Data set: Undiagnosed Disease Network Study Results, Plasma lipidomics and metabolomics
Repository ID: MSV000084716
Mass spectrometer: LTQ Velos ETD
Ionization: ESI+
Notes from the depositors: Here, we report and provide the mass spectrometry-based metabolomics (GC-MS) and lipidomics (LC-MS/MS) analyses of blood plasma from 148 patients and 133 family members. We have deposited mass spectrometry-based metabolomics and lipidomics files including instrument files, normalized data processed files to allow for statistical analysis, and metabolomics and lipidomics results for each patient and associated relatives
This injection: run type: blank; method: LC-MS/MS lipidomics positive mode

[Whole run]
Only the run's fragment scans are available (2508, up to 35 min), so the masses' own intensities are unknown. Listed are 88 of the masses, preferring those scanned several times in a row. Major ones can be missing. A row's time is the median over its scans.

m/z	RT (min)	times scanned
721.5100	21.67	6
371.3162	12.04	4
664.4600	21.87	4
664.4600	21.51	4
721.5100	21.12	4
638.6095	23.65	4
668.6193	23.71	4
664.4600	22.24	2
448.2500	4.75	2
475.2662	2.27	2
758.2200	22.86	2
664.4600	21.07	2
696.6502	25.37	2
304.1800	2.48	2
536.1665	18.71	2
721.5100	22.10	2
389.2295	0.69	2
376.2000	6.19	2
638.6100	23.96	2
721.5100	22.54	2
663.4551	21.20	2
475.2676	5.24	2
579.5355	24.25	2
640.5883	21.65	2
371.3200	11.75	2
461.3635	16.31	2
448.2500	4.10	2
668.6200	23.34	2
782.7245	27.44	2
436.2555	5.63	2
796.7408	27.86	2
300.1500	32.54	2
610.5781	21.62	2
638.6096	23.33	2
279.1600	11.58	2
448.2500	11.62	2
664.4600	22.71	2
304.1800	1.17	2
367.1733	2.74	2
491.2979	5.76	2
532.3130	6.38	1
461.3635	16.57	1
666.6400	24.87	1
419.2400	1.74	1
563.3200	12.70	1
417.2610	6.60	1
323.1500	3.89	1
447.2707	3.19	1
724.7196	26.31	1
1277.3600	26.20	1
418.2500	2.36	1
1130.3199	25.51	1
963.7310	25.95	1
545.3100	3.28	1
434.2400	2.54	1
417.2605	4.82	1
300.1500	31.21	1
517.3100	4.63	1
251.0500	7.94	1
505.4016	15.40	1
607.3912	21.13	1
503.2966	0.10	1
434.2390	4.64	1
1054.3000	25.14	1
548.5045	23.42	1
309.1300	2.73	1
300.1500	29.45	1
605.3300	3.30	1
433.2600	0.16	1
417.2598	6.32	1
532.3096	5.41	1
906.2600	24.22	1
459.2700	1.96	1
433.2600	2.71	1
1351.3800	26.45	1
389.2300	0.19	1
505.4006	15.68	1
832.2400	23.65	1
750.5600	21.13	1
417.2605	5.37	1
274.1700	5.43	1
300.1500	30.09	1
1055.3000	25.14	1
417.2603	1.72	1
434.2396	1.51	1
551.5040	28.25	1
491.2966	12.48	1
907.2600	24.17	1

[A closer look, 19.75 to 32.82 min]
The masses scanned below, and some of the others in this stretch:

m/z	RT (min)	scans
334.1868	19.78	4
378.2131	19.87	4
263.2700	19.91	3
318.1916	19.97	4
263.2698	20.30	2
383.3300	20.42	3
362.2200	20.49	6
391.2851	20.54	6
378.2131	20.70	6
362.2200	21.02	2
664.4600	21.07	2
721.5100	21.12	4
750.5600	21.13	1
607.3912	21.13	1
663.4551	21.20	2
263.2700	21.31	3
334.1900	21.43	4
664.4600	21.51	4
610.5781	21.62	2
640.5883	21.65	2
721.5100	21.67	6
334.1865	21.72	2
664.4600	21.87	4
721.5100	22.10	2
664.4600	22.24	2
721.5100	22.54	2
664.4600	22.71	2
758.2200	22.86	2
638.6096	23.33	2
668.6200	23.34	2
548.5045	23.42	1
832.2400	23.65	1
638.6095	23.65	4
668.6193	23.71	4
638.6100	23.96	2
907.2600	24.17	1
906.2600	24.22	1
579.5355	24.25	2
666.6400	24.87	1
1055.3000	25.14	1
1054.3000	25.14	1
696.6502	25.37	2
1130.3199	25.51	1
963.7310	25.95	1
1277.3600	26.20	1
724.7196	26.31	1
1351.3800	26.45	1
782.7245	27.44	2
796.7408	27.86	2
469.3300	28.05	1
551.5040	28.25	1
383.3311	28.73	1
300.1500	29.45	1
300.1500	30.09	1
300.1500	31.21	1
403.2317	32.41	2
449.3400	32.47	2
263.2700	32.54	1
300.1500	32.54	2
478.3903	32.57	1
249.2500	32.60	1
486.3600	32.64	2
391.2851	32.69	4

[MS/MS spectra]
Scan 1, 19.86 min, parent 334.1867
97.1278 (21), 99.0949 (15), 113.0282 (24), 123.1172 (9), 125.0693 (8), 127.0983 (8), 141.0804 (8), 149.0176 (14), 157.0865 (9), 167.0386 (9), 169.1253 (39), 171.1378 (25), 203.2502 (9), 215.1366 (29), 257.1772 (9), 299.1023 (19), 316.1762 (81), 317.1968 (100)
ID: Losses from the precursor: H2O to 316.1762. By mass alone: 171.1378 C10H19O2+, 157.0865 C8H13O3+, 127.0983 C5H11N4+, 123.1172 C9H15+.

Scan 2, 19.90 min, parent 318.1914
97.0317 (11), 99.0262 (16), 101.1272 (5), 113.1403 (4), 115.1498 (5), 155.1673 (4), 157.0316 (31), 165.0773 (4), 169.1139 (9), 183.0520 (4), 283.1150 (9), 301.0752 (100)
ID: The ion is C15H28NO6+. A better scan would help confirm this. Much of the strong signal is not assigned to this ion.

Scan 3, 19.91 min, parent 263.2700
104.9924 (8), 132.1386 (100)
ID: Best ion formula, uncertain: C14H35N2O2+. Confidence 0.74.
Peaks:
  132.1386 C7H18NO+

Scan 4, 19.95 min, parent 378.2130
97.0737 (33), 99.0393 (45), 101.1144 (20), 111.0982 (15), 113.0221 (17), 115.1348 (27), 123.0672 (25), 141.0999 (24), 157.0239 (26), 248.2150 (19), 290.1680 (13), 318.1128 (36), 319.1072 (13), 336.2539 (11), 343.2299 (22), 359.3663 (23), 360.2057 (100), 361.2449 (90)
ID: Best ion formula, uncertain: C17H32NO8+. A better scan would help confirm this.

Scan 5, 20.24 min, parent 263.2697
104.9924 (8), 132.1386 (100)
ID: Best ion formula, uncertain: C14H35N2O2+. Confidence 0.74.
Peaks:
  132.1386 C7H18NO+

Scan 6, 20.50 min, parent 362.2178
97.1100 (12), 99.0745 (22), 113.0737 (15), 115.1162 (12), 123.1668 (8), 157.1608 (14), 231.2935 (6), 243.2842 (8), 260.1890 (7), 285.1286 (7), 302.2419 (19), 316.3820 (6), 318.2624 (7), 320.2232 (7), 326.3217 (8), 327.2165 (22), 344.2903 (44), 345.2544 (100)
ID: The ion is C17H32NO7+. A better scan would help confirm this. Much of the strong signal is not assigned to this ion.

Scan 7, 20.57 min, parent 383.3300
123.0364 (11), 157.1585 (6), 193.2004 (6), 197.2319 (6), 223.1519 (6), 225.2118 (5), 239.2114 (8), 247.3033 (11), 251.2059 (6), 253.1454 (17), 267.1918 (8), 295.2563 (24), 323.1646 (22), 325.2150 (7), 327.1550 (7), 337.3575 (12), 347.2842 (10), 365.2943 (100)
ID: Best ion formula, uncertain: C27H43O+. A better scan would help confirm this.

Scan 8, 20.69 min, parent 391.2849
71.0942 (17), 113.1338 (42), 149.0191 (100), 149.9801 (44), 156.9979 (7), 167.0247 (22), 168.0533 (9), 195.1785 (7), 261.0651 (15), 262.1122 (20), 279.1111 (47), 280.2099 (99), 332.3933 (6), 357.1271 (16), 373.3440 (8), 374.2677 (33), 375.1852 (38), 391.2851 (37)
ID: Best ion formula, uncertain: C24H39O4+. Much of the strong signal is not assigned to this ion.

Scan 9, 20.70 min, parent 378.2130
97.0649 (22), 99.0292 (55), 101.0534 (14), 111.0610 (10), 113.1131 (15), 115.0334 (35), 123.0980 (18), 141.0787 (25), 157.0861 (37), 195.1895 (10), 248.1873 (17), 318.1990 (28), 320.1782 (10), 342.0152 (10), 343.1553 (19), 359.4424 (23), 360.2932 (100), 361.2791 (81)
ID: By mass alone: 157.0861 C8H13O3+, 97.0649 C6H9O+.

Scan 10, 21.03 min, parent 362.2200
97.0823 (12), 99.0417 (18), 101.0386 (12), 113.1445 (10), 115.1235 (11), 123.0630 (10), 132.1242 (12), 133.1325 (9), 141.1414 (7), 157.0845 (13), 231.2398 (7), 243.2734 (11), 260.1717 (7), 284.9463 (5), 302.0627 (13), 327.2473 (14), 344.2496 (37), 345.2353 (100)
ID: By mass alone: 115.1235 C6H15N2+, 101.0386 C8H5+.

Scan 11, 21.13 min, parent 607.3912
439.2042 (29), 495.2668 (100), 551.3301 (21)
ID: Ion C38H56O4P+, likely [M+H]+ of C38H55O4P; structure open. Confidence 0.88.
Peaks:
  439.2042 C26H32O4P+
  495.2668 C30H40O4P+
  551.3301 C34H48O4P+ (C4H8 lost)
Candidates for C38H55O4P [M+H]+, with the chance of each:
  CC(C)(C)c1ccc(OP(=O)(Oc2ccc(C(C)(C)C)cc2C(C)(C)C)Oc2ccc(C(C)(C)C)cc2C(C)(C)C)cc1 (in silico) 0.16
  (2-tert-butylphenyl) bis(2,4-ditert-butylphenyl) phosphate, CC(C)(C)c1ccc(OP(=O)(Oc2ccccc2C(C)(C)C)Oc2ccc(C(C)(C)C)cc2C(C)(C)C)c(C(C)(C)C)c1 0.04
  other 0.80

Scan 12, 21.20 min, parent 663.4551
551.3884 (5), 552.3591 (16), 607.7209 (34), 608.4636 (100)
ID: The ion is C42H64O4P+. A better scan would help confirm this. Much of the strong signal is not assigned to this ion.

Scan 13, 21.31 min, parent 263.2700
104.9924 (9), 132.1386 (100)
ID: Best ion formula, uncertain: C14H35N2O2+. Confidence 0.74.
Peaks:
  132.1386 C7H18NO+

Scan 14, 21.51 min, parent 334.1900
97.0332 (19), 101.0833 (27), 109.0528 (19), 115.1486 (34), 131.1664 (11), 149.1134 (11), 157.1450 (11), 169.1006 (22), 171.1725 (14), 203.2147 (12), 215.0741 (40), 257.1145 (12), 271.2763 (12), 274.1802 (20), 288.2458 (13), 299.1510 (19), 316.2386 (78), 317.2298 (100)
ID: By mass alone: 157.1450 C7H17N4+, 115.1486 C8H19+.

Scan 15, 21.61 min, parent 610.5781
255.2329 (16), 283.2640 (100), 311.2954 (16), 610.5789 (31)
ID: Best ion formula, uncertain: C38H76NO4+. Confidence 0.82.
Peaks:
  255.2329 C16H31O2+
  283.2640 C18H35O2+
  311.2954 C20H39O2+
  610.5789 C38H76NO4+ precursor
Candidates for C38H76NO4 [M]+, with the chance of each:
  bis(2-hexadecanoyloxyethyl)-dimethylazanium, CCCCCCCCCCCCCCCC(=O)OCC[N+](C)(C)CCOC(=O)CCCCCCCCCCCCCCC 0.30
  other 0.70

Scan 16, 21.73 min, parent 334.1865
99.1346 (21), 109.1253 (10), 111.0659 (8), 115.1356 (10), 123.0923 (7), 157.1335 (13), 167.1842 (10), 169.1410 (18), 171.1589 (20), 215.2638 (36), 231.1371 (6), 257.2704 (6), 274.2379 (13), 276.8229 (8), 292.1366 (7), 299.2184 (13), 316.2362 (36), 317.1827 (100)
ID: Best ion formula, uncertain: C15H28NO7+. A better scan would help confirm this.

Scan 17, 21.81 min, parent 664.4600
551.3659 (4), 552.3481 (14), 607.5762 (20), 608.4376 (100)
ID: Tentatively Tris(2,4-di-tert-butylphenyl)phosphate, CC(C)(C)c1ccc(OP(=O)(Oc2ccc(C(C)(C)C)cc2C(C)(C)C)Oc2ccc(C(C)(C)C)cc2C(C)(C)C)c(C(C)(C)C)c1 or a related isomer (C42H63O4P, [M+H]+). What was isolated is the M+1 isotope of that ion. Confidence 0.51.

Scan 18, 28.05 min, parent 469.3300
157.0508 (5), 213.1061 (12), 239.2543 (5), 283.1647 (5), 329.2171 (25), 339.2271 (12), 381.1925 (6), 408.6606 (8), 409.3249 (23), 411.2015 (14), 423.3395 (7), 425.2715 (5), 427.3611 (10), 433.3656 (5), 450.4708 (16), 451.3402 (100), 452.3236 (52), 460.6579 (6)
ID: Best ion formula, uncertain: C28H46NaO4+. This ion alone may not settle the call.

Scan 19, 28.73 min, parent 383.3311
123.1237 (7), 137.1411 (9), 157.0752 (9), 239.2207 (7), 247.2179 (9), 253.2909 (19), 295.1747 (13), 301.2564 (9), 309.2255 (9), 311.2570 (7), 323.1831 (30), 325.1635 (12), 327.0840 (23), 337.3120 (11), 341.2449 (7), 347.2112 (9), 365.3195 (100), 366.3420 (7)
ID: Best ion formula, uncertain: C27H43O+.

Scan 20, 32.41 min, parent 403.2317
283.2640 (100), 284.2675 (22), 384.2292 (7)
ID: Best ion formula, uncertain: C20H35O8+. A better scan would help confirm this. Confidence 0.71.

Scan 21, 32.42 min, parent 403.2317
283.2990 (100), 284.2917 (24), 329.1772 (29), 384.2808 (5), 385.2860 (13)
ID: Best ion formula, uncertain: C20H35O8+. A better scan would help confirm this. Much of the strong signal is not assigned to this ion.

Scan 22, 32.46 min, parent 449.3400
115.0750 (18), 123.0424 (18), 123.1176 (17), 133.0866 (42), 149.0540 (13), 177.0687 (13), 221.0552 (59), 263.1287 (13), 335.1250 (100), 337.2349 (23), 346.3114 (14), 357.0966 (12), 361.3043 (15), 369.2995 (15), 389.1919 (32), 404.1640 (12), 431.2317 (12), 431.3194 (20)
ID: Best ion formula, uncertain: C26H45N2O4+. A better scan would help confirm this.

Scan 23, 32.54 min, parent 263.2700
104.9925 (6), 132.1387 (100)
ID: Best ion formula, uncertain: C14H35N2O2+. Confidence 0.74.
Peaks:
  132.1387 C7H18NO+

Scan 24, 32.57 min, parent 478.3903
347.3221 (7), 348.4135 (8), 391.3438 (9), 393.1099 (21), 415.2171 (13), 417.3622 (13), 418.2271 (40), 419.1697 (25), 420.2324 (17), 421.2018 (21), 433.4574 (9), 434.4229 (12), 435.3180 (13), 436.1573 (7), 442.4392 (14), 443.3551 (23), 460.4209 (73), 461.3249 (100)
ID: Best ion formula, uncertain: C29H52NO4+. Much of the strong signal is not assigned to this ion.

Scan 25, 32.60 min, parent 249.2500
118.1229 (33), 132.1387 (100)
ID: Unknown.

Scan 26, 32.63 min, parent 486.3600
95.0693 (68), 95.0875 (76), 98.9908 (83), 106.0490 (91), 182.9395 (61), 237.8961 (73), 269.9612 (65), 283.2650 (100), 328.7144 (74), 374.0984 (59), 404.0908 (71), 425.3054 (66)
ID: Best ion formula, uncertain: C30H48NO4+. A better scan would help confirm this.

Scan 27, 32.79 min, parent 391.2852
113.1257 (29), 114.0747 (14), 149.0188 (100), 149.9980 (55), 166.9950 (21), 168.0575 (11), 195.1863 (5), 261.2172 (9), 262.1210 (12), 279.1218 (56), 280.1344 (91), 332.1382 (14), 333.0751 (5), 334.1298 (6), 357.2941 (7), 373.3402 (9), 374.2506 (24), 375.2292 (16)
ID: Best ion formula, uncertain: C24H39O4+. Much of the strong signal is not assigned to this ion.

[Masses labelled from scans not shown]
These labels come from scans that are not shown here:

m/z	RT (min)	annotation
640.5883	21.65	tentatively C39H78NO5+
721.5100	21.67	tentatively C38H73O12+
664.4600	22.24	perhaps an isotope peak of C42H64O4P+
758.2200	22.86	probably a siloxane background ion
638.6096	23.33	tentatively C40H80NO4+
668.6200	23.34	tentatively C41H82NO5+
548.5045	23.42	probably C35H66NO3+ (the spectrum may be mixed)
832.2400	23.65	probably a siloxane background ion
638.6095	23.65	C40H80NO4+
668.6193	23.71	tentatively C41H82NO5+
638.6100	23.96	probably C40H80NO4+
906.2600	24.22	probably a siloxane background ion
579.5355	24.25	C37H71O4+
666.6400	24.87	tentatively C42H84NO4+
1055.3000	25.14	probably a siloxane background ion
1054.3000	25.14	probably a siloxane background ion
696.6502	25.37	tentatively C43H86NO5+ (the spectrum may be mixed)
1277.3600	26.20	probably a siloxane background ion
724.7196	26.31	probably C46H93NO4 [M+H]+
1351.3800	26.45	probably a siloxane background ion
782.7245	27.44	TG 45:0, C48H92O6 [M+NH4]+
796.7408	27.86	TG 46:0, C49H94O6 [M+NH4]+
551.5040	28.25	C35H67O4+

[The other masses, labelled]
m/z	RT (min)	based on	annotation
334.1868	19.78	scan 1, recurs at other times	no label (perhaps background, or a peak's tail)
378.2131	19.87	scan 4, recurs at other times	tentatively C17H32NO8+ (perhaps background, or a peak's tail)
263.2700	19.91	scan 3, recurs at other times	tentatively C14H35N2O2+ (perhaps background, or a peak's tail)
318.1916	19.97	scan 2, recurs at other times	probably C15H28NO6+ (the spectrum may be mixed) (perhaps background, or a peak's tail)
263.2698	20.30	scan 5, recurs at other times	tentatively C14H35N2O2+ (perhaps background, or a peak's tail)
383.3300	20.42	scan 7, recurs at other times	tentatively C27H43O+ (perhaps background, or a peak's tail)
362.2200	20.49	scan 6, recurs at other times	probably C17H32NO7+ (the spectrum may be mixed) (perhaps background, or a peak's tail)
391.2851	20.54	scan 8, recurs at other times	tentatively C24H39O4+ (the spectrum may be mixed) (perhaps background, or a peak's tail)
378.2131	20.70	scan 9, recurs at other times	no label (perhaps background, or a peak's tail)
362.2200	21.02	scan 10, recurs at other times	no label (perhaps background, or a peak's tail)
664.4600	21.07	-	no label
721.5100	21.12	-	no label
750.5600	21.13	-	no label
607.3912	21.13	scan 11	probably C38H55O4P [M+H]+
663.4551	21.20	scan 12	probably C42H64O4P+ (the spectrum may be mixed)
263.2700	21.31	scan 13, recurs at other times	tentatively C14H35N2O2+ (perhaps background, or a peak's tail)
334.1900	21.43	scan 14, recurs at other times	no label (perhaps background, or a peak's tail)
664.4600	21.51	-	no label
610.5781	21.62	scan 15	tentatively C38H76NO4+
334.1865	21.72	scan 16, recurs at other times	tentatively C15H28NO7+ (perhaps background, or a peak's tail)
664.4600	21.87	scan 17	perhaps an isotope peak of C42H64O4P+
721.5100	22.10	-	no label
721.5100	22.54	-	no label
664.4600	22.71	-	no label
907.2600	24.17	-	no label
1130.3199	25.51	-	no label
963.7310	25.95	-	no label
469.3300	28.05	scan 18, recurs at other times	tentatively C28H46NaO4+ (perhaps background, or a peak's tail)
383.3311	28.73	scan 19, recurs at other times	tentatively C27H43O+ (perhaps background, or a peak's tail)
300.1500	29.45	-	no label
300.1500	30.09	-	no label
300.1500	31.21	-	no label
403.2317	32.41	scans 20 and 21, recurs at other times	tentatively C20H35O8+ (perhaps background, or a peak's tail)
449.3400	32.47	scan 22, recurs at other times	tentatively C26H45N2O4+ (perhaps background, or a peak's tail)
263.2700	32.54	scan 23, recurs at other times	tentatively C14H35N2O2+ (perhaps background, or a peak's tail)
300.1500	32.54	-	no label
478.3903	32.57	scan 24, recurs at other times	tentatively C29H52NO4+ (the spectrum may be mixed) (perhaps background, or a peak's tail)
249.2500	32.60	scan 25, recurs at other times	no label (perhaps background, or a peak's tail)
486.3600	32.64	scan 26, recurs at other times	tentatively C30H48NO4+ (perhaps background, or a peak's tail)
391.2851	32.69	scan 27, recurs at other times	tentatively C24H39O4+ (the spectrum may be mixed) (perhaps background, or a peak's tail)